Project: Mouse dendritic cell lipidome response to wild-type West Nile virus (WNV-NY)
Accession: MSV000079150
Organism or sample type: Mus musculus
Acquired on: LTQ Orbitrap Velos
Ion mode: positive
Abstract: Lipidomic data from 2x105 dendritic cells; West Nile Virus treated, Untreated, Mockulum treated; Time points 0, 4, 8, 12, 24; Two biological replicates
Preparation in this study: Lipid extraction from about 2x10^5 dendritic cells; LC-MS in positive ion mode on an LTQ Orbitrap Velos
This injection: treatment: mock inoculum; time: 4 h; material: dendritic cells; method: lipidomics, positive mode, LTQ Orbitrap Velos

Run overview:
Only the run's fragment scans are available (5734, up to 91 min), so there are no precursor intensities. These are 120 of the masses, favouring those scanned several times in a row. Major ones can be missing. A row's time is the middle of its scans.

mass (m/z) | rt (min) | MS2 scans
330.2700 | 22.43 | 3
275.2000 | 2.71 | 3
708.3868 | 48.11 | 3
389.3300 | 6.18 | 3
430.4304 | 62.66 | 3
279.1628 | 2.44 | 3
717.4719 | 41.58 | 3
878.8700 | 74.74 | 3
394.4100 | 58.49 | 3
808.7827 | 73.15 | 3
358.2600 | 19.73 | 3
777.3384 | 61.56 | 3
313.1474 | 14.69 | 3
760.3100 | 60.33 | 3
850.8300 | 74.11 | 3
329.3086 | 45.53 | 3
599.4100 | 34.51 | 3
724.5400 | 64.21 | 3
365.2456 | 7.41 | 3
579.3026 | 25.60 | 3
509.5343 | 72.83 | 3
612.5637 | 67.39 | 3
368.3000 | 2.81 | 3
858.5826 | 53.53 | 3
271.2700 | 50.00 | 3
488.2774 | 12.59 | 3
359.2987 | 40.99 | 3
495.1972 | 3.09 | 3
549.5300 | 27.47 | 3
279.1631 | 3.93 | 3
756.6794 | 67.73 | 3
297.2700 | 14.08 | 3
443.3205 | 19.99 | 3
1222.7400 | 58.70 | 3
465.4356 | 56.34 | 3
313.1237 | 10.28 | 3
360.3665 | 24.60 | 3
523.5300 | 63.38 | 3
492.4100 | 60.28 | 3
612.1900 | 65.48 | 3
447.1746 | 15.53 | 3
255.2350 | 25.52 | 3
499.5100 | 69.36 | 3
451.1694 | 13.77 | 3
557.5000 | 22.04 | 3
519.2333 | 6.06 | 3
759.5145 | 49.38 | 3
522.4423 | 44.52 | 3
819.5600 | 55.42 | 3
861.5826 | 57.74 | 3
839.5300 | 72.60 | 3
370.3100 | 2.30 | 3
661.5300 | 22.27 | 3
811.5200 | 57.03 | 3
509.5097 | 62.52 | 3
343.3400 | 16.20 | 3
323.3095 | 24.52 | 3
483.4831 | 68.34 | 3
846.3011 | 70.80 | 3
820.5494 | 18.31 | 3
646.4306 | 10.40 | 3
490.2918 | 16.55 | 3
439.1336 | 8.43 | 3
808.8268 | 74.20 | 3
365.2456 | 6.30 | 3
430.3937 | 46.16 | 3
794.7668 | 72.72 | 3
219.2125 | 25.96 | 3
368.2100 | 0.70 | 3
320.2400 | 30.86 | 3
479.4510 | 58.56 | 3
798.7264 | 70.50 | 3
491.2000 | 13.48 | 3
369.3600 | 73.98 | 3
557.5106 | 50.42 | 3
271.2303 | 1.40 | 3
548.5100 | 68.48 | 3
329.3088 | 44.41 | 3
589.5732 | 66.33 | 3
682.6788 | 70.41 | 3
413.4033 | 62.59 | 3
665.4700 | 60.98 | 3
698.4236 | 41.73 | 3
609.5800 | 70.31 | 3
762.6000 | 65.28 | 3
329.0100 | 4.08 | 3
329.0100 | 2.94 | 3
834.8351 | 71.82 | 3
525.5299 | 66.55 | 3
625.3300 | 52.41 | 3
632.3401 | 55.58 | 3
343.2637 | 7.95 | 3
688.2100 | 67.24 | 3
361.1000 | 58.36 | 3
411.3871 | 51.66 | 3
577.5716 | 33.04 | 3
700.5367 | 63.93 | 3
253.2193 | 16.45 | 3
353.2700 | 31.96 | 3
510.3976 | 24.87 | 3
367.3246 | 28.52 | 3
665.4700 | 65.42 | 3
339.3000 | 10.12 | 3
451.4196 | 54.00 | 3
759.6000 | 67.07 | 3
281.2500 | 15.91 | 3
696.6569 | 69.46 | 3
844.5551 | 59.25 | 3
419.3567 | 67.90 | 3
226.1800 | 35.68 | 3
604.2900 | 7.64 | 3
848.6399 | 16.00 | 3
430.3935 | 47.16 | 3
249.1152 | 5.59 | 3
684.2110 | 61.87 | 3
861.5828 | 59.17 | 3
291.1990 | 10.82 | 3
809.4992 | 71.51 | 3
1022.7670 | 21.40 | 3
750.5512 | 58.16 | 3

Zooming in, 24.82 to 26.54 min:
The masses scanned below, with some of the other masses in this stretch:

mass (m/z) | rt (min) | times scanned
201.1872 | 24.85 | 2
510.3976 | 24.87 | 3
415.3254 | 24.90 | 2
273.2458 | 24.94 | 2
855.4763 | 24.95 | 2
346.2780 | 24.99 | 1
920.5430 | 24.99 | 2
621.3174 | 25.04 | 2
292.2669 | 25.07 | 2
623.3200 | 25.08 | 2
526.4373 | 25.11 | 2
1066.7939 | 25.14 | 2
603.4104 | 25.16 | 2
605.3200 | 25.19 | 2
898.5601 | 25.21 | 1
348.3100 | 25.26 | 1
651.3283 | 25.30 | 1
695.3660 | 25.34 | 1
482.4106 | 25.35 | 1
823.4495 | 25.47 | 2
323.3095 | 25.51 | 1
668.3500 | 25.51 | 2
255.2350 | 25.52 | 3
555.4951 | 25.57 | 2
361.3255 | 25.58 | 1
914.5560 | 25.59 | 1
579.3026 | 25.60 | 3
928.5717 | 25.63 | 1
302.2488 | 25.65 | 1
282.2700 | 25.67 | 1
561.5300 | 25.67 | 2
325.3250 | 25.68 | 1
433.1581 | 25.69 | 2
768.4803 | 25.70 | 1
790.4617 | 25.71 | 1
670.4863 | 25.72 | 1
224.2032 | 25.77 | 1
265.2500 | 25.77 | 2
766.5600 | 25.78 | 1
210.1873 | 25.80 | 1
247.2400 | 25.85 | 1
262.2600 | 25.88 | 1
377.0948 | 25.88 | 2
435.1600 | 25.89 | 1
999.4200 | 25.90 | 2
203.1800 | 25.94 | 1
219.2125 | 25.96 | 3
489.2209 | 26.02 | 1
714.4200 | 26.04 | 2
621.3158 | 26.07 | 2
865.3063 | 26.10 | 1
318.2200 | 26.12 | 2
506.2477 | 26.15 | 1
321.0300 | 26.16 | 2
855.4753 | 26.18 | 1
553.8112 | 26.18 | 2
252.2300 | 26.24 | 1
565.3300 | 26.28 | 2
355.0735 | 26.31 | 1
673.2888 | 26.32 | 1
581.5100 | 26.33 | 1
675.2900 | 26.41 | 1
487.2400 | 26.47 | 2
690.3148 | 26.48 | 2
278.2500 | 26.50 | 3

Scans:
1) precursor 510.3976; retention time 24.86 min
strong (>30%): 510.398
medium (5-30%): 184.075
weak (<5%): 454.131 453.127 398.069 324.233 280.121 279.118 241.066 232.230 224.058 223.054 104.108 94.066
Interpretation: Likely formula C26H56NO6P ([M+H]+, ion C26H57NO6P+).

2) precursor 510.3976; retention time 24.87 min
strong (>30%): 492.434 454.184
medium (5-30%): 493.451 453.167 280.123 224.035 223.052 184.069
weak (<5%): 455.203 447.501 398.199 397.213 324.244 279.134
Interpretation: Composition C26H57NO6P+; not identified further. This scan alone may not settle the call.

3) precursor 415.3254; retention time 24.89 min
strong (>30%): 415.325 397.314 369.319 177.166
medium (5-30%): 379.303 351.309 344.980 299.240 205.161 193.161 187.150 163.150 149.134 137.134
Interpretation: Likely formula C27H42O3 ([M+H]+, ion C27H43O3+).
Peak assignments:
  137.134: C10H17+
  149.134: C11H17+
  163.150: C12H19+
  177.166: C13H21+
  187.150: C14H19+
  193.161: C13H21O+
  205.161: C14H21O+
  299.240: C21H31O+
  351.309: C26H39+
  369.319: C26H41O+
  379.303: C27H39O+
  397.314: C27H41O2+
  415.325: C27H43O3+ precursor

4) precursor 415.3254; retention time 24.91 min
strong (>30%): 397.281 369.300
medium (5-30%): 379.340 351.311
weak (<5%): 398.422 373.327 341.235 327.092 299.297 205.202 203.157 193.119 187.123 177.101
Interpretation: Composition C27H43O3+; not identified further. This scan alone may not settle the call. Some main peaks are unassigned, so the spectrum may be mixed.

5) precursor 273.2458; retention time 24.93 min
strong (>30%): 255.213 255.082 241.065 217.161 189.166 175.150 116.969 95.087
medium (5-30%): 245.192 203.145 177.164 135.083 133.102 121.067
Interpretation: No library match. No formula scored well.

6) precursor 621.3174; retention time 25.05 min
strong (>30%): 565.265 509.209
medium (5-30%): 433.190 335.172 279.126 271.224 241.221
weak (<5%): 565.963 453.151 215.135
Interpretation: Composition C33H51O7P2+; not identified further. This scan alone may not settle the call.

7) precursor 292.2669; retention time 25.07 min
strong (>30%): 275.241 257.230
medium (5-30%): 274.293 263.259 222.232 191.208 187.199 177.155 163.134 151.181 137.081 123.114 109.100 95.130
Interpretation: Composition C19H34NO+; not identified further.
Peak assignments:
  257.230: C19H29+
  275.241: C19H31O+

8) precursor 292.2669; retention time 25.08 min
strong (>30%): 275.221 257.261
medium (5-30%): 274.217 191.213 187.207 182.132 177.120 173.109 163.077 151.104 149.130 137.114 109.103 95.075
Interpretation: Composition C19H34NO+; not identified further. This scan alone may not settle the call. Some main peaks are unassigned, so the spectrum may be mixed.

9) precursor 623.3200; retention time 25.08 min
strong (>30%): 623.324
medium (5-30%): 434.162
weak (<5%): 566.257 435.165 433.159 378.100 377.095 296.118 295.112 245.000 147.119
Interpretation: Tentative composition C33H51O7P2+. What was isolated is the M+2 isotope of that ion.

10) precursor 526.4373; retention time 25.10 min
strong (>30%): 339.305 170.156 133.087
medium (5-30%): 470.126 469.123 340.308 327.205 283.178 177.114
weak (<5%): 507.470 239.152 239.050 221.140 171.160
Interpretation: Tentative composition C27H60NO8+. This spectrum alone may not be enough to confirm it.
Peak assignments:
  170.156: C10H20NO+
  239.152: C10H23O6+
  283.178: C12H27O7+
  327.205: C14H31O8+

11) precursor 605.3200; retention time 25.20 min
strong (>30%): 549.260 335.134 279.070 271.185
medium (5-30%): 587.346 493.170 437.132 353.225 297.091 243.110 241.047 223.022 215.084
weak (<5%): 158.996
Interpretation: Composition C33H51O6P2+; not identified further. This scan alone may not settle the call.

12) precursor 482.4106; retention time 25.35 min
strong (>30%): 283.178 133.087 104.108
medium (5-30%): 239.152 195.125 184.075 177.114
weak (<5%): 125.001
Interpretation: Composition C25H56NO7+; not identified further.
Peak assignments:
  195.125: C8H19O5+
  239.152: C10H23O6+
  283.178: C12H27O7+

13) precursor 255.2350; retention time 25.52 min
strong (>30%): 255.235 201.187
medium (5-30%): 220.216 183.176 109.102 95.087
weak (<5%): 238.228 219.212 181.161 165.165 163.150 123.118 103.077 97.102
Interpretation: Composition C16H31O2+; not identified further.
Peak assignments:
  95.087: C7H11+
  97.102: C7H13+
  103.077: C5H11O2+
  109.102: C8H13+
  123.118: C9H15+
  183.176: C12H23O+
  201.187: C12H25O2+
  255.235: C16H31O2+ precursor

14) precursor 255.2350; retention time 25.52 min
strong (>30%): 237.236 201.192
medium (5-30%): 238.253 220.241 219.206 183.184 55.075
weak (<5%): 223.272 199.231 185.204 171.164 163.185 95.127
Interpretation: Composition C16H31O2+; not identified further. This scan alone may not settle the call. Some main peaks are unassigned, so the spectrum may be mixed.

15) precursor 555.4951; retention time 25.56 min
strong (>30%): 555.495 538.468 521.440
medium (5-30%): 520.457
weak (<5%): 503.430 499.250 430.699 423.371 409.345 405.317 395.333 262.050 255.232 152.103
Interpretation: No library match. Tentative formulas, best first: C36H63N2O2+ 0.37. Losses from the precursor: NH3 to 538.468, H2O + NH3 to 520.457.

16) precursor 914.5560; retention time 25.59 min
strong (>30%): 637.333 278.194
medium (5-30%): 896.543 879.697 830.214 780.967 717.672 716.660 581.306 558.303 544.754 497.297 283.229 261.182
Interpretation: Tentative composition C47H80NO16+.
Peak assignments:
  278.194: C20H24N+
  283.229: C17H31O3+
  497.297: C30H41O6+
  581.306: C23H49O16+
  637.333: C33H49O12+
  896.543: C47H78NO15+

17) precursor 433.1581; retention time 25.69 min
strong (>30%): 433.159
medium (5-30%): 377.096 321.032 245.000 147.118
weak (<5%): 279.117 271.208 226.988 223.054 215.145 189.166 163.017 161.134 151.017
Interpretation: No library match. Tentative formulas, best first: C24H27NaO4P+ 0.12. Losses from the precursor: C4H8 to 377.096. Low-mass fragments fit 161.134 C12H17+, 147.118 C11H15+.

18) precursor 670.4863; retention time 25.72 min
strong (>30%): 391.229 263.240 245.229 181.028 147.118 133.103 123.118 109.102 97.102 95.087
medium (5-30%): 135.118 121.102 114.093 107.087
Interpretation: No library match. Tentative formulas, best first: C37H69NO7P+ 0.59. Top candidate: [M+H]+ of C37H68NO7P. If C37H69NO7P+: peaks explained: 391.229 C19H36O6P+, 263.240 C18H31O+, 245.229 C18H29+, 181.028 C5H10O5P+, 147.118 C11H15+, 135.118 C10H15+, 133.103 C10H13+, 123.118 C9H15+, 121.102 C9H13+, 114.093 C6H12NO+, 109.102 C8H13+, 107.087 C8H11+, 97.102 C7H13+, 95.087 C7H11+.

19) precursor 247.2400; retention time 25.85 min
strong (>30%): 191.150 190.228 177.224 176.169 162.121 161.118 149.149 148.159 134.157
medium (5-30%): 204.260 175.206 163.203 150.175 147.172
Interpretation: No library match. No formula scored well.

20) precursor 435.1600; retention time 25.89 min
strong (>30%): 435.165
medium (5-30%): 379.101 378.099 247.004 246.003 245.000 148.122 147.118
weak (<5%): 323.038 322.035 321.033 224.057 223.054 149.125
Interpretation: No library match. No formula scored well. Low-mass fragments fit 147.118 C11H15+.

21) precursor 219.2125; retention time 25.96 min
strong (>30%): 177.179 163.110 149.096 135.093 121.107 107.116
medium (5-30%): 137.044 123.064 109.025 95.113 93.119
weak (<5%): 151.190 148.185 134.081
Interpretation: Composition C16H27+; not identified further. This scan alone may not settle the call. Some main peaks are unassigned, so the spectrum may be mixed.

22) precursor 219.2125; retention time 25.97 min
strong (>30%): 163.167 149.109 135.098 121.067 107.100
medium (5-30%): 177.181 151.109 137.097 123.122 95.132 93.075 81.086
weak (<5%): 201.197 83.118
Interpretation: Composition C16H27+; not identified further. This scan alone may not settle the call. Some main peaks are unassigned, so the spectrum may be mixed.

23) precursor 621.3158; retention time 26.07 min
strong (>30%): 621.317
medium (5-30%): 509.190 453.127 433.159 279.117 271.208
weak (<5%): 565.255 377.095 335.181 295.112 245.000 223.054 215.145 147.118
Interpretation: Likely formula C33H50O7P2 ([M+H]+, ion C33H51O7P2+). Likely class: Benzene and substituted derivatives.
Peak assignments:
  147.118: C11H15+
  215.145: C15H19O+
  223.054: C11H12O3P+
  245.000: C5H11O7P2+
  271.208: C19H27O+
  279.117: C15H20O3P+
  377.095: C15H23O7P2+
  433.159: C19H31O7P2+
  453.127: C21H27O7P2+
  509.190: C25H35O7P2+
  565.255: C29H43O7P2+
  621.317: C33H51O7P2+ precursor

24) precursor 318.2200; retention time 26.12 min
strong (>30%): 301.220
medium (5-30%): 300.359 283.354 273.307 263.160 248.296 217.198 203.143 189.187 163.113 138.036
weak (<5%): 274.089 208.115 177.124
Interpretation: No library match. Tentative formulas, best first: C18H28N3O2+ 0.18; C16H33NO3P+ 0.10.

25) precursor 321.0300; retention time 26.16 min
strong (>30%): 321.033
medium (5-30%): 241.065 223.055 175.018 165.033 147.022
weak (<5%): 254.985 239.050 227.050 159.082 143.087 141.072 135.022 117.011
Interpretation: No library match. Tentative formulas, best first: C11H15O7P2+ 0.12. Losses from the precursor: HPO3 to 241.065.

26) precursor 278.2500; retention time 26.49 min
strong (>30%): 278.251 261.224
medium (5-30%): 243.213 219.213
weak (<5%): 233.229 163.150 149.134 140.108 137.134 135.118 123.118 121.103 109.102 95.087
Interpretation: Composition C18H32NO+; not identified further.
Peak assignments:
  95.087: C7H11+
  109.102: C8H13+
  121.103: C9H13+
  123.118: C9H15+
  135.118: C10H15+
  137.134: C10H17+
  140.108: C8H14NO+
  149.134: C11H17+
  163.150: C12H19+
  219.213: C16H27+
  233.229: C17H29+
  243.213: C18H27+
  261.224: C18H29O+
  278.251: C18H32NO+ precursor

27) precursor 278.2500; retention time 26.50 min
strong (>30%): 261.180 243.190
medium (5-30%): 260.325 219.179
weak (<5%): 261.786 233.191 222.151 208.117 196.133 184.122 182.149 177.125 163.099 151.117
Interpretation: Composition C18H32NO+; not identified further. This scan alone may not settle the call. Some main peaks are unassigned, so the spectrum may be mixed.

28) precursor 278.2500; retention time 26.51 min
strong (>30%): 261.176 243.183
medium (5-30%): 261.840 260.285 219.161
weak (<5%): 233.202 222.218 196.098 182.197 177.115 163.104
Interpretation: Composition C18H32NO+; not identified further. This scan alone may not settle the call. Some main peaks are unassigned, so the spectrum may be mixed.

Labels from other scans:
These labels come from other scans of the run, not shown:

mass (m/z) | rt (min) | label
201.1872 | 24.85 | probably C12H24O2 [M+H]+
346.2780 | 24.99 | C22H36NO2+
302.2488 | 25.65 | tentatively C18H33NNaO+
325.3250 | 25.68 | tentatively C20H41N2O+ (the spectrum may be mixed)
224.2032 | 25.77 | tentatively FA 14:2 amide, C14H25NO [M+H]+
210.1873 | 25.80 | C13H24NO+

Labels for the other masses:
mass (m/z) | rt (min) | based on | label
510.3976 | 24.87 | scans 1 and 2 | probably C26H56NO6P [M+H]+
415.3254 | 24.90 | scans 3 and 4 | probably C27H42O3 [M+H]+
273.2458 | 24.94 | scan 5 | no label
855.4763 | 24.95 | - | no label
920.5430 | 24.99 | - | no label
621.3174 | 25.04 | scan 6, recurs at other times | probably C33H51O7P2+ (perhaps background, or a peak's tail)
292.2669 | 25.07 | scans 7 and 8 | C19H34NO+
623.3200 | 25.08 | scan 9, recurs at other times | perhaps an isotope peak of C33H51O7P2+ (perhaps background, or a peak's tail)
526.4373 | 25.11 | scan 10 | tentatively C27H60NO8+
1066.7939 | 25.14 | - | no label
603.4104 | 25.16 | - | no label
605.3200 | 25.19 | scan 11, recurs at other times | probably C33H51O6P2+ (perhaps background, or a peak's tail)
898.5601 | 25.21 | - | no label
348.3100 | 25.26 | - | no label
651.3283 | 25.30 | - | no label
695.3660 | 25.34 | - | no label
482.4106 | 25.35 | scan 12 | C25H56NO7+
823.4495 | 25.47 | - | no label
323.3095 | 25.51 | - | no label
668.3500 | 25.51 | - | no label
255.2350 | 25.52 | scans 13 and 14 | C16H31O2+
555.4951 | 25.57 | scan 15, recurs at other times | no label (perhaps background, or a peak's tail)
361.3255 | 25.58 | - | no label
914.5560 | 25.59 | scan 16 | tentatively C47H80NO16+
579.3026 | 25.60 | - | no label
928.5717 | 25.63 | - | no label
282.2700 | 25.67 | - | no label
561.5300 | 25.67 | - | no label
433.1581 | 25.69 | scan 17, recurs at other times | no label (perhaps background, or a peak's tail)
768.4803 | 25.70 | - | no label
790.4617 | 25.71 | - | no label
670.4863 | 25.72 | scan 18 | no label
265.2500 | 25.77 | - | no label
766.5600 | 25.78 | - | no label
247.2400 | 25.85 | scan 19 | no label
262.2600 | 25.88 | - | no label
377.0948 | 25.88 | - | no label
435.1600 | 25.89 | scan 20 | no label
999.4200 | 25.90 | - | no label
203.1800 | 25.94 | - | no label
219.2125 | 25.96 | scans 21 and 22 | probably C16H27+ (the spectrum may be mixed)
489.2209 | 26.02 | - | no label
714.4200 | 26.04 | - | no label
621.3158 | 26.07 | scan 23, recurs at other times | probably C33H50O7P2 [M+H]+ (perhaps background, or a peak's tail)
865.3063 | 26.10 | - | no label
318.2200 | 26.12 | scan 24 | no label
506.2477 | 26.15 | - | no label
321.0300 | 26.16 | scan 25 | no label
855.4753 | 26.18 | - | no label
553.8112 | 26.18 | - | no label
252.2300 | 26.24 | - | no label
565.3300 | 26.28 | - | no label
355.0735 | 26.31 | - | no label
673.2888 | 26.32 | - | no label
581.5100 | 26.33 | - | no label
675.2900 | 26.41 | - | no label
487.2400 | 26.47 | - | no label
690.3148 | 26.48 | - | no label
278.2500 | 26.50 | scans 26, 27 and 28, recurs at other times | C18H32NO+ (perhaps background, or a peak's tail)